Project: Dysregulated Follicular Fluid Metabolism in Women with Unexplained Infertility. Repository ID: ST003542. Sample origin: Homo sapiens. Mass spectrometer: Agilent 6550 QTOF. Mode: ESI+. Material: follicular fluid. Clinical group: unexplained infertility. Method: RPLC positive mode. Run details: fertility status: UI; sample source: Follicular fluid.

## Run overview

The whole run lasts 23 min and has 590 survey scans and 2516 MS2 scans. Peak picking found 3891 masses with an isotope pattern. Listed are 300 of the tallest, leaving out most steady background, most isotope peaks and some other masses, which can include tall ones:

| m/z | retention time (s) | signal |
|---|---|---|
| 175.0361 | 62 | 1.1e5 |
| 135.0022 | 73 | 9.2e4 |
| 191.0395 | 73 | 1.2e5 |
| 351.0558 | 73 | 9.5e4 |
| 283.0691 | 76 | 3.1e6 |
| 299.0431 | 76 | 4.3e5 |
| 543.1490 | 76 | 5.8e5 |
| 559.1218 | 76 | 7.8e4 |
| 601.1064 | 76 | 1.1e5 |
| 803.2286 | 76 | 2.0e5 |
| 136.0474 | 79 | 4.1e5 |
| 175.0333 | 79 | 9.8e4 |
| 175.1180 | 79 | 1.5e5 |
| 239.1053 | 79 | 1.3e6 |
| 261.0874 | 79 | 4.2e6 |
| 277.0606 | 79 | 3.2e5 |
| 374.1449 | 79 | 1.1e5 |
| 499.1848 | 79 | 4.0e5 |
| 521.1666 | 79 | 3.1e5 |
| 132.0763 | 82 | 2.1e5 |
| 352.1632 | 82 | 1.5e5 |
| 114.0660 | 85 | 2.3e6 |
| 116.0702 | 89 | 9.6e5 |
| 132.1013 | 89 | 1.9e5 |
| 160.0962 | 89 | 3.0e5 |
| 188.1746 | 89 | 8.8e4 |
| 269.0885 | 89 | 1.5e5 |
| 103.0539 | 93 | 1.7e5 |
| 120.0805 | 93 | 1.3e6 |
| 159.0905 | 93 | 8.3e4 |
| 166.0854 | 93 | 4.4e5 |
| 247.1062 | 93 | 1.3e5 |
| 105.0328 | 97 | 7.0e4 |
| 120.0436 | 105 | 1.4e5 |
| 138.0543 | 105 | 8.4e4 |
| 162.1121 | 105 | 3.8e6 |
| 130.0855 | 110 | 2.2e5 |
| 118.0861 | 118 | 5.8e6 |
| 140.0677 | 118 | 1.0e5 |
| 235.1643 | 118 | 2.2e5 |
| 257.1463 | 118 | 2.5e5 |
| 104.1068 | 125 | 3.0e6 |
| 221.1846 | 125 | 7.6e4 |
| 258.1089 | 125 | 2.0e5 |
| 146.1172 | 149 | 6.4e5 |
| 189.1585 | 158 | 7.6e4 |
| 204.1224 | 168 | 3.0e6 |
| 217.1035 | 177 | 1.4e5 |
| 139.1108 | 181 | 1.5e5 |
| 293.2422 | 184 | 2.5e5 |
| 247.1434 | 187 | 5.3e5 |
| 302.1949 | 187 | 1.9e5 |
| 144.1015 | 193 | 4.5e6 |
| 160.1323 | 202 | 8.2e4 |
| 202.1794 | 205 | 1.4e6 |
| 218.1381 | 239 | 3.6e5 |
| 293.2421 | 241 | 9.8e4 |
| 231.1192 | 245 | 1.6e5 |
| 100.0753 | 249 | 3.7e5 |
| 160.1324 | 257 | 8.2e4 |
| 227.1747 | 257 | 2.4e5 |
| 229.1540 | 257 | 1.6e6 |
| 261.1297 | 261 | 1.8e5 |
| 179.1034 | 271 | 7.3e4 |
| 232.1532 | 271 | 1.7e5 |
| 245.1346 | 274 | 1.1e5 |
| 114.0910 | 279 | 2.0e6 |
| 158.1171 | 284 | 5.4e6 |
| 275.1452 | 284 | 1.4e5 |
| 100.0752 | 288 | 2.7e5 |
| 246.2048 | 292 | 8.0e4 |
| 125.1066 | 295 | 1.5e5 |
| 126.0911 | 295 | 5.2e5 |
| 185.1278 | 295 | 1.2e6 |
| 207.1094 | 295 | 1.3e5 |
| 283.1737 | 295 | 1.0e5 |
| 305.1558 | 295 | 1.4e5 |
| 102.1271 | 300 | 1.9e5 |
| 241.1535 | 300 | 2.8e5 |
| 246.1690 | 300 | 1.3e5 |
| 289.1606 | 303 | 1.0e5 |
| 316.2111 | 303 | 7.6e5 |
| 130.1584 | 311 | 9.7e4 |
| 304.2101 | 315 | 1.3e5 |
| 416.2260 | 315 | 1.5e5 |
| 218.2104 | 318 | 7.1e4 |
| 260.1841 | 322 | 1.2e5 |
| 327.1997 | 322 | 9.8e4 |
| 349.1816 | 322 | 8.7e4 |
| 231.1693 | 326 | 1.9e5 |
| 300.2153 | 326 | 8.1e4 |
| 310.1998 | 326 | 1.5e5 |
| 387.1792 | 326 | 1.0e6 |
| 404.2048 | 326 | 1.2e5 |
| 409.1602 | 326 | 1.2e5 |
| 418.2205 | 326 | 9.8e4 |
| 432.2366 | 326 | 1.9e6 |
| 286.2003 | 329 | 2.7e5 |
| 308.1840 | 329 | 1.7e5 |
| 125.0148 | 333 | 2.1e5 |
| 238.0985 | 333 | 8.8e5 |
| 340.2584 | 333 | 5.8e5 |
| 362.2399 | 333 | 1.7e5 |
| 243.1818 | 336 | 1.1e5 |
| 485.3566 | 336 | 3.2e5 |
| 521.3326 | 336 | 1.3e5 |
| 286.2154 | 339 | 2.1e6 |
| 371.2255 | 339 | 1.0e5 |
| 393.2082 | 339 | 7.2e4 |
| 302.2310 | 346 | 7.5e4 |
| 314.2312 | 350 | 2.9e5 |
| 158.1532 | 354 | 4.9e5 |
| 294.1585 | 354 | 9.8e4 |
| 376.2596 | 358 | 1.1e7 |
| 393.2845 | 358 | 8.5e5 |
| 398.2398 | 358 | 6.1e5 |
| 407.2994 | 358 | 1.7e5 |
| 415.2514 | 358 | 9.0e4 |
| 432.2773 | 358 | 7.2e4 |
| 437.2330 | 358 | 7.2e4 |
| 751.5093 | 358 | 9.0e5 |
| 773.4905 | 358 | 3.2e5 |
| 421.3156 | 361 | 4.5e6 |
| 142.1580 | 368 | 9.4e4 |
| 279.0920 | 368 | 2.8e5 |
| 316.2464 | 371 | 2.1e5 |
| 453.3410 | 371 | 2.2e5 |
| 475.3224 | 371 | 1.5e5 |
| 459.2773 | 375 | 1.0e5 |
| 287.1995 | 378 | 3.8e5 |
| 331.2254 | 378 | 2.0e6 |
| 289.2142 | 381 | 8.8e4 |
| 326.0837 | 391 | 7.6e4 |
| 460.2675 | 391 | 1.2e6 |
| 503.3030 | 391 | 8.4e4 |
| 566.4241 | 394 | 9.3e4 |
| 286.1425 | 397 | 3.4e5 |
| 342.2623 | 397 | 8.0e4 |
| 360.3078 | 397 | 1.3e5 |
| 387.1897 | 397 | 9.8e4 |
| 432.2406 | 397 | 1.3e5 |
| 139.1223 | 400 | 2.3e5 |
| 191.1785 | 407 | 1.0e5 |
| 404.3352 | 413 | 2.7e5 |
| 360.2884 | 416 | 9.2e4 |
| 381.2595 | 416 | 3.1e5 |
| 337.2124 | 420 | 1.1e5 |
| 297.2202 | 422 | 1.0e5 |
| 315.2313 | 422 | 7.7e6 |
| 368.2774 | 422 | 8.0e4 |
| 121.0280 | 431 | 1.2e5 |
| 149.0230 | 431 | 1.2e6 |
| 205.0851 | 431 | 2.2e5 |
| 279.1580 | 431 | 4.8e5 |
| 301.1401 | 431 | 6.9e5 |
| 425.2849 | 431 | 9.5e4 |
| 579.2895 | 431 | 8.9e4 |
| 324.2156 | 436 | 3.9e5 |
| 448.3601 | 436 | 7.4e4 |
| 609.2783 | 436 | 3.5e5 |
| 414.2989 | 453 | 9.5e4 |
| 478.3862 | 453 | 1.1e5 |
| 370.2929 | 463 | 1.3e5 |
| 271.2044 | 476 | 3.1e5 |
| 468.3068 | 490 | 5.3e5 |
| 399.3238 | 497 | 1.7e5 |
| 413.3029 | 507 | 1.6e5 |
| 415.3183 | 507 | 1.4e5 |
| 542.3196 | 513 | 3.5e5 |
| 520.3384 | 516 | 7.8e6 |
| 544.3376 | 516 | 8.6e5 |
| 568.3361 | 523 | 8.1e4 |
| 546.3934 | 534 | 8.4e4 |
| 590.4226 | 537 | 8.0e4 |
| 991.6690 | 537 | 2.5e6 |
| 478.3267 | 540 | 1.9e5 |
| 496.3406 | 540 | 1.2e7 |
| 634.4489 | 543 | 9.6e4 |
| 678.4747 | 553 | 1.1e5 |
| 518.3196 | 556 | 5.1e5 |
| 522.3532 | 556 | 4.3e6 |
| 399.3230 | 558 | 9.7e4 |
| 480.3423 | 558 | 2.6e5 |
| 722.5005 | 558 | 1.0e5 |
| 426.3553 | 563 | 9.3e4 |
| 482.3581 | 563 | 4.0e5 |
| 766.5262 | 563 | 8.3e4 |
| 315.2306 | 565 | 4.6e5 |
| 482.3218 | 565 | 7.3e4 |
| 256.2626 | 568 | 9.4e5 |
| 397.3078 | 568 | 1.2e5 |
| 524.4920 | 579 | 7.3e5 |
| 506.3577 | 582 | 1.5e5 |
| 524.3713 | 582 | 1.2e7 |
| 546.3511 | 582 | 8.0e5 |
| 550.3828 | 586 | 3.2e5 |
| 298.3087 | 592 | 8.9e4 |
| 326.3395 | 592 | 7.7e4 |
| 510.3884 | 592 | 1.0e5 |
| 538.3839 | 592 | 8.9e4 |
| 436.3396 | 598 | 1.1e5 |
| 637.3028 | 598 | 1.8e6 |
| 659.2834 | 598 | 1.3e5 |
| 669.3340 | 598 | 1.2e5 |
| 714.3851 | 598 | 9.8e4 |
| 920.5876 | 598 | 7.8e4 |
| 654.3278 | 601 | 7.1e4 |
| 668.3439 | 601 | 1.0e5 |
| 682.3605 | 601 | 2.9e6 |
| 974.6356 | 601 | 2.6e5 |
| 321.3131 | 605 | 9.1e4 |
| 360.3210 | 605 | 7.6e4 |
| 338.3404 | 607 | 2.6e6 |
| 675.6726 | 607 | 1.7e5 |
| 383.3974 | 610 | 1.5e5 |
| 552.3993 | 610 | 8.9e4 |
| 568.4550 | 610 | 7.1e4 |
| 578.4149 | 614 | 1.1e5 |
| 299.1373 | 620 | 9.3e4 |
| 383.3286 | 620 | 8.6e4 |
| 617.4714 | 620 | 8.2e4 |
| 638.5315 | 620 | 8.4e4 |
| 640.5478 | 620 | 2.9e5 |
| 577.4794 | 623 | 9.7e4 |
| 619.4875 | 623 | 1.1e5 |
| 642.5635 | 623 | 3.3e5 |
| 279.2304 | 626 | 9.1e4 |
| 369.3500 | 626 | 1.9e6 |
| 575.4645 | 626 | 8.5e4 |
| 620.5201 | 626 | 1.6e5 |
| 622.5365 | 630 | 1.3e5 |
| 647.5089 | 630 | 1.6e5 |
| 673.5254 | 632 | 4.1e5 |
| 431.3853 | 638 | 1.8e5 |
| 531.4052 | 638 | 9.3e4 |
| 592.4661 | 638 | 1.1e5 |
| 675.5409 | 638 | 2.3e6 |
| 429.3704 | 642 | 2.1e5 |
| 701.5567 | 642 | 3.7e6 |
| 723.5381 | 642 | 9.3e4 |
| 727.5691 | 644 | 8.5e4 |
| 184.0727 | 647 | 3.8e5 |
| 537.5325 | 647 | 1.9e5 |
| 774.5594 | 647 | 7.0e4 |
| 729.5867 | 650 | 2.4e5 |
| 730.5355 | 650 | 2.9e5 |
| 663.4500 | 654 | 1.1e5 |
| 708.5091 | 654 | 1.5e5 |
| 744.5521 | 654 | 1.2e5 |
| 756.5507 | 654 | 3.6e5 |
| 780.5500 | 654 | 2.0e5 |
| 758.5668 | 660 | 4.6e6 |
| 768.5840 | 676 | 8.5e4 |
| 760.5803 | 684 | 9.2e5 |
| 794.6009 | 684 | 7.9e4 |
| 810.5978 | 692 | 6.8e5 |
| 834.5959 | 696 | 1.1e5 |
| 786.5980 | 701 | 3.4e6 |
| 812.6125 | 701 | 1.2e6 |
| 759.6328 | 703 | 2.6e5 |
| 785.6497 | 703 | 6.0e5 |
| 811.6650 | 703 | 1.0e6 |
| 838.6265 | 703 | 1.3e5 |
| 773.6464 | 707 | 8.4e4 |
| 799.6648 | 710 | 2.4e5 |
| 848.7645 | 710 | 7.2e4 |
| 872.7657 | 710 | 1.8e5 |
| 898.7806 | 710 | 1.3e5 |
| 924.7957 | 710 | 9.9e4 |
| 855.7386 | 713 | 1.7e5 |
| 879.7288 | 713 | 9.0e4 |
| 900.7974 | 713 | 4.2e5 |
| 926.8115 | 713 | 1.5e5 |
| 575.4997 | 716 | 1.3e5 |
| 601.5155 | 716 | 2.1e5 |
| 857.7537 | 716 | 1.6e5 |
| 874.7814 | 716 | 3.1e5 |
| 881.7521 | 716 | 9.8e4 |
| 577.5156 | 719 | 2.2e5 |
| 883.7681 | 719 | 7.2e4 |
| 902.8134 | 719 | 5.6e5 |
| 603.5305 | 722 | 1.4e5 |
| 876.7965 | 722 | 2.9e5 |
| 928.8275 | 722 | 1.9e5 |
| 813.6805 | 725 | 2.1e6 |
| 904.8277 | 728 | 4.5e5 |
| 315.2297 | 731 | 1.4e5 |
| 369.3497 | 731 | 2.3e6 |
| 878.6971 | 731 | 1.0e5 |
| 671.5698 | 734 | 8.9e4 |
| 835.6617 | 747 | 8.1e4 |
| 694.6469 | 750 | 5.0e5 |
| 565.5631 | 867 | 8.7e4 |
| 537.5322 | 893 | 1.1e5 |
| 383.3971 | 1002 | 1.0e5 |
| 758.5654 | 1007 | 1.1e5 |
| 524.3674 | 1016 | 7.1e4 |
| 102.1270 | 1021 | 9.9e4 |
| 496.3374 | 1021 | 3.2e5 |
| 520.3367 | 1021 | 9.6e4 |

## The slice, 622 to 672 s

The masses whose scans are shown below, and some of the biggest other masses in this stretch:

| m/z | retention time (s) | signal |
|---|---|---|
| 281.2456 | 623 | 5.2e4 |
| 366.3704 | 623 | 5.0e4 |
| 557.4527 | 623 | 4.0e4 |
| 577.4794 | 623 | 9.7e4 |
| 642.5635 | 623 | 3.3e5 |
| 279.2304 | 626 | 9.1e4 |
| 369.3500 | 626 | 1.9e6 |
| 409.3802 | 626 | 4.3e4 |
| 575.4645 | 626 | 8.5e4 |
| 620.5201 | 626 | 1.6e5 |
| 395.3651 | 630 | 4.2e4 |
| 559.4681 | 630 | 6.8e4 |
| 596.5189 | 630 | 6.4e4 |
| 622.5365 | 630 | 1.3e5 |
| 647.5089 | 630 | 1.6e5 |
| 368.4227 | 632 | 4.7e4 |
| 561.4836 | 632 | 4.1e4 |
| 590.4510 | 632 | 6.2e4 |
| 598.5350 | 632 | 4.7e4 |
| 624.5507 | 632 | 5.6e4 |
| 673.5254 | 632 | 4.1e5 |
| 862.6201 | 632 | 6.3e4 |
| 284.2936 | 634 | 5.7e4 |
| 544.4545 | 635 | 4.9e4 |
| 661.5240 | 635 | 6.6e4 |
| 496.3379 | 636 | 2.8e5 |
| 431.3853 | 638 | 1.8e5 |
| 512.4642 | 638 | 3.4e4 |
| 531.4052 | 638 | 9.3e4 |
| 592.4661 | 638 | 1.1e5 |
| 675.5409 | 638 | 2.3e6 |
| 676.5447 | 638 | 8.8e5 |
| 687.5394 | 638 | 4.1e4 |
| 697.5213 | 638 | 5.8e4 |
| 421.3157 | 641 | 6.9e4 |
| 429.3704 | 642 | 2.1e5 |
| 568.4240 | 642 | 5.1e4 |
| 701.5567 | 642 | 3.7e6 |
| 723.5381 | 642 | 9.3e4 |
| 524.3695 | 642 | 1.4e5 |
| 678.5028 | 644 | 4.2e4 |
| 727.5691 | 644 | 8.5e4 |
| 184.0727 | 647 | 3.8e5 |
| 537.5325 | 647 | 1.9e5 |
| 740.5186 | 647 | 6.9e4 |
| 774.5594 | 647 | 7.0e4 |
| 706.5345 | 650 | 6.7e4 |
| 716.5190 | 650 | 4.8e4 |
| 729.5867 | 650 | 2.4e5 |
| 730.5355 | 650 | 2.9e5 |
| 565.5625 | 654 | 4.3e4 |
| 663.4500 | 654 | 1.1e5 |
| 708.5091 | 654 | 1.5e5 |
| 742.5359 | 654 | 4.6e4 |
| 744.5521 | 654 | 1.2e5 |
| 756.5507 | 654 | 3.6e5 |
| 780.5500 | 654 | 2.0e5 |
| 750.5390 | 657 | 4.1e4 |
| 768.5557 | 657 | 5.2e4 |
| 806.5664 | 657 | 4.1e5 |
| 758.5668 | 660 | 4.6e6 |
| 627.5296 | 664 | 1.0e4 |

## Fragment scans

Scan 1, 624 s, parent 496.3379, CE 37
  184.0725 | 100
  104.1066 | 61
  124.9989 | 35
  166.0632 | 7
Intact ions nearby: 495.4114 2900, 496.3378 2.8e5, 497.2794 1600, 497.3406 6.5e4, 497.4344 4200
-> Fragments: 184.0725 C5H15NO4P+, 104.1066 C5H14NO+. LPC 16:0, C24H50NO7P, [M+H]+; lysophosphatidylcholine by its class-specific fragments.

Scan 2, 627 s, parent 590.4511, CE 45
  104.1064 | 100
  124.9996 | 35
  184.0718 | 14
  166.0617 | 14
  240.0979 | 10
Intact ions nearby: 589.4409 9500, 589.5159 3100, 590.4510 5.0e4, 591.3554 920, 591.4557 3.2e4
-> Peaks explained: 240.0979 C8H19NO5P+, 184.0718 C5H15NO4P+, 166.0617 C5H13NO3P+, 124.9996 C2H6O4P+, 104.1064 C5H14NO+. A weak lead: LPC O-24:2, C32H64NO6P, [M+H]+. (p = 0.63)

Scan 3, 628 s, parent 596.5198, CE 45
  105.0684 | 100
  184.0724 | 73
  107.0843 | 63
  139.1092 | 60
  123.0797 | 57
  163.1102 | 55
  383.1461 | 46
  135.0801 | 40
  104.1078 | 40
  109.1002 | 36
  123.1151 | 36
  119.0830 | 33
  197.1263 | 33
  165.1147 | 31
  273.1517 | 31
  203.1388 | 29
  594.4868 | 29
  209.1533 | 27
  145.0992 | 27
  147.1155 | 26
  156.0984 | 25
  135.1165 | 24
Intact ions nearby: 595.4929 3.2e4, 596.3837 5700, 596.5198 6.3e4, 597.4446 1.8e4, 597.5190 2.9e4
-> Small ions: 147.1155 C11H15+, 135.0801 C9H11O+, 123.0797 C8H11O+, 109.1002 C8H13+, 107.0843 C8H11+. No formula scored well. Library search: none.

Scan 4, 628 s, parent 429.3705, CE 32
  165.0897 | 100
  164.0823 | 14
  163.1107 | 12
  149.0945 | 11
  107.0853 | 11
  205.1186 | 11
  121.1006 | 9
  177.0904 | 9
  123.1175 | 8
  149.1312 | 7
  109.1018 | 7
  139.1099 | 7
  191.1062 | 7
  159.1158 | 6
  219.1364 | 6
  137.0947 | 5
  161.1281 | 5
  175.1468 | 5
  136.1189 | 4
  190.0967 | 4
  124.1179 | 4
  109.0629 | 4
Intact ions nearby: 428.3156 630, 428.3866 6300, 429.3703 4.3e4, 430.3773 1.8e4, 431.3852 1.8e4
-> Fragment formulas: 165.0897 C10H13O2+, 163.1107 C11H15O+, 149.0945 C10H13O+, 107.0853 C8H11+. C29H49O2+; most likely C29H48O2 as [M+H]+. No structure assigned. (p = 0.84)

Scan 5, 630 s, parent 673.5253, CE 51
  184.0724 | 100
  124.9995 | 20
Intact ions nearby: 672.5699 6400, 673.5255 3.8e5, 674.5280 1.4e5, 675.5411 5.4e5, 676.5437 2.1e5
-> Fragment formulas: 184.0724 C5H15NO4P+, 124.9995 C2H6O4P+. C37H74N2O6P+; most likely C37H73N2O6P as [M+H]+. No structure assigned. (p = 0.99) Likely class: Sphingolipids.

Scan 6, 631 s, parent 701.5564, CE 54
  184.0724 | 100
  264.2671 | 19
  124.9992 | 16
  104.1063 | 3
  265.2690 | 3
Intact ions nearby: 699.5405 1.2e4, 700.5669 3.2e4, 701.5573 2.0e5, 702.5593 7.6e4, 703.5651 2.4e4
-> Fragment formulas: 264.2671 C18H34N+, 184.0724 C5H15NO4P+, 124.9992 C2H6O4P+. Lipid: SM 34:2;O2 (C39H77N2O6P, [M+H]+).

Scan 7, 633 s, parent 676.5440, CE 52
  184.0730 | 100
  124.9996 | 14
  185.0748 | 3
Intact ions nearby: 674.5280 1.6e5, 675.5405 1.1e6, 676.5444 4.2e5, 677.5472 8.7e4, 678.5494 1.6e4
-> Probably SM 32:1;O2, C37H75N2O6P, as [M+H]+. What was isolated is the M+1 isotope of that ion. (p = 0.89)

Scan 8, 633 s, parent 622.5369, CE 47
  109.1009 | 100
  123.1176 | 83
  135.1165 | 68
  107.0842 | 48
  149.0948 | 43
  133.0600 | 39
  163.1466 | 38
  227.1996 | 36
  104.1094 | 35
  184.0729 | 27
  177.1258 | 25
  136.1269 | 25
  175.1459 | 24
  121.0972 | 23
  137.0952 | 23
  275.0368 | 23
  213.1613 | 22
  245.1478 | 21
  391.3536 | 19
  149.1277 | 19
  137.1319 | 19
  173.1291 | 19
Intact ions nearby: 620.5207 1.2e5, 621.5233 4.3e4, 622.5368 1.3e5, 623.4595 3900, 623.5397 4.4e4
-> Assigned ions: 149.0948 C10H13O+, 135.1165 C10H15+, 109.1009 C8H13+, 107.0842 C8H11+. Tentative composition C38H72NO5+.

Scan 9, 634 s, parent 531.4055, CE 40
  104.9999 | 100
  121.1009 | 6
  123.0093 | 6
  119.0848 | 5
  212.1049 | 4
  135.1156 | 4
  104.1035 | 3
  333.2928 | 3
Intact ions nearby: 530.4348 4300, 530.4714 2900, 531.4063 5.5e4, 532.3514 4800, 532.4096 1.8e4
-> Assigned ions: 121.1009 C9H13+, 119.0848 C9H11+, 104.9999 C3H5O2S+. Tentative composition C30H59O5S+. (p = 0.59). Likely class: Carboxylic acids and derivatives.
Structure candidates for C30H58O5S [M+H]+, most likely first: 38% Didodecyl 3,3'-sulphinylbispropionate, CCCCCCCCCCCCOC(=O)CC[S+]([O-])CCC(=O)OCCCCCCCCCCCC; 62% something else

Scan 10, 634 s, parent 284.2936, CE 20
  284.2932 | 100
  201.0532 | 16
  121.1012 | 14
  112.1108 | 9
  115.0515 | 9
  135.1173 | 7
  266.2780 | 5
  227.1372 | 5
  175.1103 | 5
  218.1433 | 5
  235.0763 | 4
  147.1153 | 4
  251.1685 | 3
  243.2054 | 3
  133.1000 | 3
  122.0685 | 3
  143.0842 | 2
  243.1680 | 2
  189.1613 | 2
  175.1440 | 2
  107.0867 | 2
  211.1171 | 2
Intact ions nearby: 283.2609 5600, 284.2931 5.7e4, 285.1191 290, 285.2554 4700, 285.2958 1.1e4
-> Peaks explained: 121.1012 C9H13+, 112.1108 C7H14N+. Tentative composition C18H38NO+.

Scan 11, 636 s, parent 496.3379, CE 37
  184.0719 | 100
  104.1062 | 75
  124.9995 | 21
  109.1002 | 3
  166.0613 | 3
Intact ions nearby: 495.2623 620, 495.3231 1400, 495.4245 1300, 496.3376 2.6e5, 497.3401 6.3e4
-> lysophosphatidylcholine; LPC 16:0; C24H50NO7P; [M+H]+. Branching and the place of the chain on the backbone are not determined.

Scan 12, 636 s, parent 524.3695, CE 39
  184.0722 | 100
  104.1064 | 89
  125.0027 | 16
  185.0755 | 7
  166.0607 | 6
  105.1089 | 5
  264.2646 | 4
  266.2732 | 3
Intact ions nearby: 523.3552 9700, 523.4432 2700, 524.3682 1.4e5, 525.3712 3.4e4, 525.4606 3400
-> Peaks explained: 184.0722 C5H15NO4P+, 104.1064 C5H14NO+. Fragments are those of a lysophosphatidylcholine. Mass fits LPC 18:0, C26H54NO7P, as [M+H]+. Branching and the place of the chain on the backbone are not determined.

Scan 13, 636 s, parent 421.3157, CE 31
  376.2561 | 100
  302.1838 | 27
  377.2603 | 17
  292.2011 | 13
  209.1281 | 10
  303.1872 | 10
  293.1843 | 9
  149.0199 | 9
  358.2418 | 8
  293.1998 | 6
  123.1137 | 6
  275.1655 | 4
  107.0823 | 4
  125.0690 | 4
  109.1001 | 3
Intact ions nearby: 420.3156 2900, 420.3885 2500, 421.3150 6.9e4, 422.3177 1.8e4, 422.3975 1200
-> Formula candidates: C23H41N4O3+ 0.09. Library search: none.

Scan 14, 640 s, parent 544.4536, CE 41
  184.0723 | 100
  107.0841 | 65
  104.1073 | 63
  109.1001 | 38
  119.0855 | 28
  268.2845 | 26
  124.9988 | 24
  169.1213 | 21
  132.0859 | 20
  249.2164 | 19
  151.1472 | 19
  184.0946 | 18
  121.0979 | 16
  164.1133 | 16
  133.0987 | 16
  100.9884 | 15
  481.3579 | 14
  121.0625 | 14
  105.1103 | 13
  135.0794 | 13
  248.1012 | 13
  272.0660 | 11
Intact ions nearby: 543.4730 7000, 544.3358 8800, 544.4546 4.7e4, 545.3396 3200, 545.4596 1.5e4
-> Small ions: 169.1213 C10H17O2+, 151.1472 C11H19+, 135.0794 C9H11O+, 109.1001 C8H13+. No formula scored well. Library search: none.

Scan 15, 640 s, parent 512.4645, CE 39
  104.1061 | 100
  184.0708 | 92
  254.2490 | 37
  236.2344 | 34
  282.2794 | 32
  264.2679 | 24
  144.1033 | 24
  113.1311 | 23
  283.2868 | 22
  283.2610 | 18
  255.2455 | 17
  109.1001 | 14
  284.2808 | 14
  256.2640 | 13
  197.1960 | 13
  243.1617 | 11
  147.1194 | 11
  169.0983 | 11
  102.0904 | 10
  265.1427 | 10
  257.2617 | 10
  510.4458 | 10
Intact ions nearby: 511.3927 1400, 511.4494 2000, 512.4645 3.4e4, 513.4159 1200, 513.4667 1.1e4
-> Small ions: 113.1311 C8H17+, 109.1001 C8H13+, 104.1061 C5H14NO+. Commonly read as 104.1061 (choline), though other structures fit. No formula scored well. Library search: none.

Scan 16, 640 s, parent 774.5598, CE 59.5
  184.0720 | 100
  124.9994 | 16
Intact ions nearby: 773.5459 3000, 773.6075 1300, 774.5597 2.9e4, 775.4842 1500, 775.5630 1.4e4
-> Assigned ions: 184.0720 C5H15NO4P+, 124.9994 C2H6O4P+. Probably PC 34:2;O, C42H80NO9P, as [M+H]+. (p = 0.84)

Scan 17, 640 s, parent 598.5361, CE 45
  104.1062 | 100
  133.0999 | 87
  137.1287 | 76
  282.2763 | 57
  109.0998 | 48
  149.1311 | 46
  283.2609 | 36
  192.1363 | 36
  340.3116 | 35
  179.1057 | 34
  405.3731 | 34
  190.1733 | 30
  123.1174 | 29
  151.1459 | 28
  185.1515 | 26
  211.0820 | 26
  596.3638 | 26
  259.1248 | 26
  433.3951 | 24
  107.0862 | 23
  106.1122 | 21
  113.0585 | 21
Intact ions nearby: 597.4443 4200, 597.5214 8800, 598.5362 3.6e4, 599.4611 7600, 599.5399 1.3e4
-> Small ions: 149.1311 C11H17+, 133.0999 C10H13+, 104.1062 C5H14NO+. Commonly read as 104.1062 (choline), though other structures fit. No formula scored well. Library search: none.

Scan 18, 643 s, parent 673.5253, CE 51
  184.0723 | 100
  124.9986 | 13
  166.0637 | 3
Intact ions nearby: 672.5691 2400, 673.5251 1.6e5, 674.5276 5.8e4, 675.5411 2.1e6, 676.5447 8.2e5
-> Assigned ions: 184.0723 C5H15NO4P+, 124.9986 C2H6O4P+. sphingomyelin; SM 32:2;O2; C37H73N2O6P; [M+H]+. Sum composition; the individual chains are not resolved.

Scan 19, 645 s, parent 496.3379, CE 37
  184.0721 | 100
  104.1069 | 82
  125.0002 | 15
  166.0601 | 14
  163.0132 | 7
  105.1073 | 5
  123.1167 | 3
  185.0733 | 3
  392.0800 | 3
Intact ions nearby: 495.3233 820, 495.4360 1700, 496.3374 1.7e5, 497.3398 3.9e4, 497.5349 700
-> Fragments: 184.0721 C5H15NO4P+, 104.1069 C5H14NO+. [M+H]+ of LPC 16:0, C24H50NO7P (rule-based lipid annotation).

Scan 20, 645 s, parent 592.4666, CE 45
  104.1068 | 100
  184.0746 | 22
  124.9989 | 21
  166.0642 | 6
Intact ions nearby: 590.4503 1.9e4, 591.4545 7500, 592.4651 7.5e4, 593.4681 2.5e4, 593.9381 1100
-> Fragments: 124.9989 C2H6O4P+, 104.1068 C5H14NO+. [M+H]+ of LPC O-24:1, C32H66NO6P. (p = 0.93)

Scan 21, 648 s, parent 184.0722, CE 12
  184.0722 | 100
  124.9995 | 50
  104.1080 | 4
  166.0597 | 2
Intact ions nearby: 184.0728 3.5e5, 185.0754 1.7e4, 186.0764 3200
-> Composition C5H15NO4P+; not identified further. May be an in-source fragment. (p = 1.00)

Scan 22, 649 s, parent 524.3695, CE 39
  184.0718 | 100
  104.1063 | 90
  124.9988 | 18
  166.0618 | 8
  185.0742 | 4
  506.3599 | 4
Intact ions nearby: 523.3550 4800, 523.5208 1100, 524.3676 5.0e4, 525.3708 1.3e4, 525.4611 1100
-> Diagnostic: 184.0718 phosphocholine head group, 104.1063 choline. C26H54NO7P, seen as [M+H]+: LPC 18:0. Branching and the place of the chain on the backbone are not determined. Compound class: lysophosphatidylcholine.

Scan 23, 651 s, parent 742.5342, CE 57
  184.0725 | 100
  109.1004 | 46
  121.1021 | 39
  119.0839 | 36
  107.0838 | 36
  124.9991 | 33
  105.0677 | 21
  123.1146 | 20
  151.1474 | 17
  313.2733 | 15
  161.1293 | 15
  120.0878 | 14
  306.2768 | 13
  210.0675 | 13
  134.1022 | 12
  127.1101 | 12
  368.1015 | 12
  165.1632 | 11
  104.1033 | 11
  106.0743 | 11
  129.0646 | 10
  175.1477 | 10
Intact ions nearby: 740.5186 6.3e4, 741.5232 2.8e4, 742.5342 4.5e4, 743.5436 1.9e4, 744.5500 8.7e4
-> Tentative composition C41H77NO8P+. A better scan would help confirm this. (p = 0.75)

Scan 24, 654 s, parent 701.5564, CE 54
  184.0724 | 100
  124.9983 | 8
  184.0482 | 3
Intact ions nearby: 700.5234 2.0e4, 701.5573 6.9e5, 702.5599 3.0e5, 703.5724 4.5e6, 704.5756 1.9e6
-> [M+H]+ of SM 34:2;O2, C39H77N2O6P (rule-based lipid annotation).

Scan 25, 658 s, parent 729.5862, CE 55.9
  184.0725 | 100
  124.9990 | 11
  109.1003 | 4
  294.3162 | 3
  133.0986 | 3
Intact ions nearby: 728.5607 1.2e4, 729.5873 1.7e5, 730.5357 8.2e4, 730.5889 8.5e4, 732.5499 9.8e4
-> Peaks explained: 184.0725 C5H15NO4P+, 124.9990 C2H6O4P+. [M+H]+ of SM 36:2;O2, C41H81N2O6P (rule-based lipid annotation).

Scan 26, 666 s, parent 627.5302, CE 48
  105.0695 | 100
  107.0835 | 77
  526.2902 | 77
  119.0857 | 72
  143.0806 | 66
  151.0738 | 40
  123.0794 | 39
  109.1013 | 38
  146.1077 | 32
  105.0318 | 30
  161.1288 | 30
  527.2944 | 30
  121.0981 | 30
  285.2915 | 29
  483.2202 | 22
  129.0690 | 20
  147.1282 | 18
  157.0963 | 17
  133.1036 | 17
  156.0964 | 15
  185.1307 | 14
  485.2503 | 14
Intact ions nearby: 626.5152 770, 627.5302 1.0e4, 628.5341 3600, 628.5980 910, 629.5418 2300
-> Peaks explained: 119.0857 C9H11+, 105.0695 C8H9+. Tentative composition C41H71O4+. Some main peaks are unassigned, so the spectrum may be mixed.

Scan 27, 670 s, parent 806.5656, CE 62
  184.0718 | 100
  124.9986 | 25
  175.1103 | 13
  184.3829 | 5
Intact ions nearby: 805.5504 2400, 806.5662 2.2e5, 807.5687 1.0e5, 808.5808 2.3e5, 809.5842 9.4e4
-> Fragments: 184.0718 C5H15NO4P+, 175.1103 C12H15O+, 124.9986 C2H6O4P+. C46H81NO8P+; most likely C46H80NO8P as [M+H]+. No structure assigned. (p = 0.81) Likely class: Glycerophospholipids.

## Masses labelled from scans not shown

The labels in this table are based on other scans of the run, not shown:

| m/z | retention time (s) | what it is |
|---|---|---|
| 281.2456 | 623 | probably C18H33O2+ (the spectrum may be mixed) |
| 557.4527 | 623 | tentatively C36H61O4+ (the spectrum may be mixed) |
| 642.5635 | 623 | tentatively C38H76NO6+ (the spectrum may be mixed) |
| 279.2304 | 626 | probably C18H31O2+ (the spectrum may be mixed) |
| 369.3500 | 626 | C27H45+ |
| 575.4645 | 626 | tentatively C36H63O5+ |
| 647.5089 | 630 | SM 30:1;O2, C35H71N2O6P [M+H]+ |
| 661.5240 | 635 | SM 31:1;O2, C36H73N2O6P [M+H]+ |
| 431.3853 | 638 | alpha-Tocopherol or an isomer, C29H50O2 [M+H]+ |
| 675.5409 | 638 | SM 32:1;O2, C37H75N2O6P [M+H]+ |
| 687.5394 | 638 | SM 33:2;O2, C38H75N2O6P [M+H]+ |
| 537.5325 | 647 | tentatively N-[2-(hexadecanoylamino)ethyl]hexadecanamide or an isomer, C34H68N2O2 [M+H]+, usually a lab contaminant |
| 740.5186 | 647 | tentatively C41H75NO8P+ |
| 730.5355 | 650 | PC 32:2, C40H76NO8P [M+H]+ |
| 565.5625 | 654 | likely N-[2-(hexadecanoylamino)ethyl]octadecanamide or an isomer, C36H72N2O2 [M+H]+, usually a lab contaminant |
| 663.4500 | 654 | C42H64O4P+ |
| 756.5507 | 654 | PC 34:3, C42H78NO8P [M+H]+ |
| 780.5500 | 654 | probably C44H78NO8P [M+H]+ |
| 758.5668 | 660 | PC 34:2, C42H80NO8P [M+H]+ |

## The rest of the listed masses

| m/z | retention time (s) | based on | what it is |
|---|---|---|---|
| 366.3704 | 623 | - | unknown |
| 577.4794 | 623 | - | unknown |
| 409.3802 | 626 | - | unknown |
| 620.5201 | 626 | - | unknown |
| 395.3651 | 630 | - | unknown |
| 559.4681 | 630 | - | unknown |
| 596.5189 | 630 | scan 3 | unknown |
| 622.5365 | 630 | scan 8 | tentatively C38H72NO5+ |
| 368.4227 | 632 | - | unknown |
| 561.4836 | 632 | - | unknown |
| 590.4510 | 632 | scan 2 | tentatively LPC O-24:2, C32H64NO6P [M+H]+ |
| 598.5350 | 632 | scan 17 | unknown |
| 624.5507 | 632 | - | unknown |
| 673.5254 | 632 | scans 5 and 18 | SM 32:2;O2, C37H73N2O6P [M+H]+ |
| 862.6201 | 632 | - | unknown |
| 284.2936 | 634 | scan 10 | tentatively C18H38NO+ |
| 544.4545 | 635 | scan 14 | unknown |
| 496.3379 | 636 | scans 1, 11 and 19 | LPC 16:0, C24H50NO7P [M+H]+ |
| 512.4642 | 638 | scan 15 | unknown |
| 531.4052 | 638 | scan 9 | tentatively C30H59O5S+ |
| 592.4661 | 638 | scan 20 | LPC O-24:1, C32H66NO6P [M+H]+ |
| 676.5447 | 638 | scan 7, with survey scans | probably an isotope peak of 675.5409 |
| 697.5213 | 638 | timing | probably [M+Na]+ of the molecule that gives 675.5409 (SM 32:1;O2) |
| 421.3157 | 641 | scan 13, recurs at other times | unknown (perhaps background, or a peak's tail) |
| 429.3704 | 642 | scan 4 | probably C29H48O2 [M+H]+ |
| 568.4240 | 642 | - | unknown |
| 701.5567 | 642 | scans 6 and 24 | SM 34:2;O2, C39H77N2O6P [M+H]+ |
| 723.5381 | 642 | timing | probably [M+Na]+ of the molecule that gives 701.5567 (SM 34:2;O2) |
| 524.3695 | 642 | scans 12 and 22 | LPC 18:0, C26H54NO7P [M+H]+ |
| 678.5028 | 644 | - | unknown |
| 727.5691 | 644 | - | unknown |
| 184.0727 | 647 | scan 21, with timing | C5H15NO4P+, probably an in-source fragment of the molecule that gives 729.5867 (SM 36:2;O2) |
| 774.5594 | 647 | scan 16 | likely PC 34:2;O, C42H80NO9P [M+H]+ |
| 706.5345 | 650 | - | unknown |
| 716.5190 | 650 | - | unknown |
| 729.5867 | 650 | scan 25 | SM 36:2;O2, C41H81N2O6P [M+H]+ |
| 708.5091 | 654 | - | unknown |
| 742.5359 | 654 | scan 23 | tentatively C41H77NO8P+ |
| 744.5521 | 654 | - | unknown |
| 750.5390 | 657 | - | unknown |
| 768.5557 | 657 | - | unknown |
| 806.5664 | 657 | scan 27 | probably C46H80NO8P [M+H]+ |
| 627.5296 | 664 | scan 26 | tentatively C41H71O4+ (the spectrum may be mixed) |

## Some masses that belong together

- At 638 s, 2 masses probably come from one molecule, SM 32:1;O2 (C37H75N2O6P): 675.5409 [M+H]+ and 697.5213 [M+Na]+.
- At 642 s, 2 masses probably come from one molecule, SM 34:2;O2 (C39H77N2O6P): 701.5567 [M+H]+ and 723.5381 [M+Na]+.
- At 650 s, 2 masses probably come from one molecule, SM 36:2;O2 (C41H81N2O6P): 729.5867 [M+H]+ and 184.0727 fragment.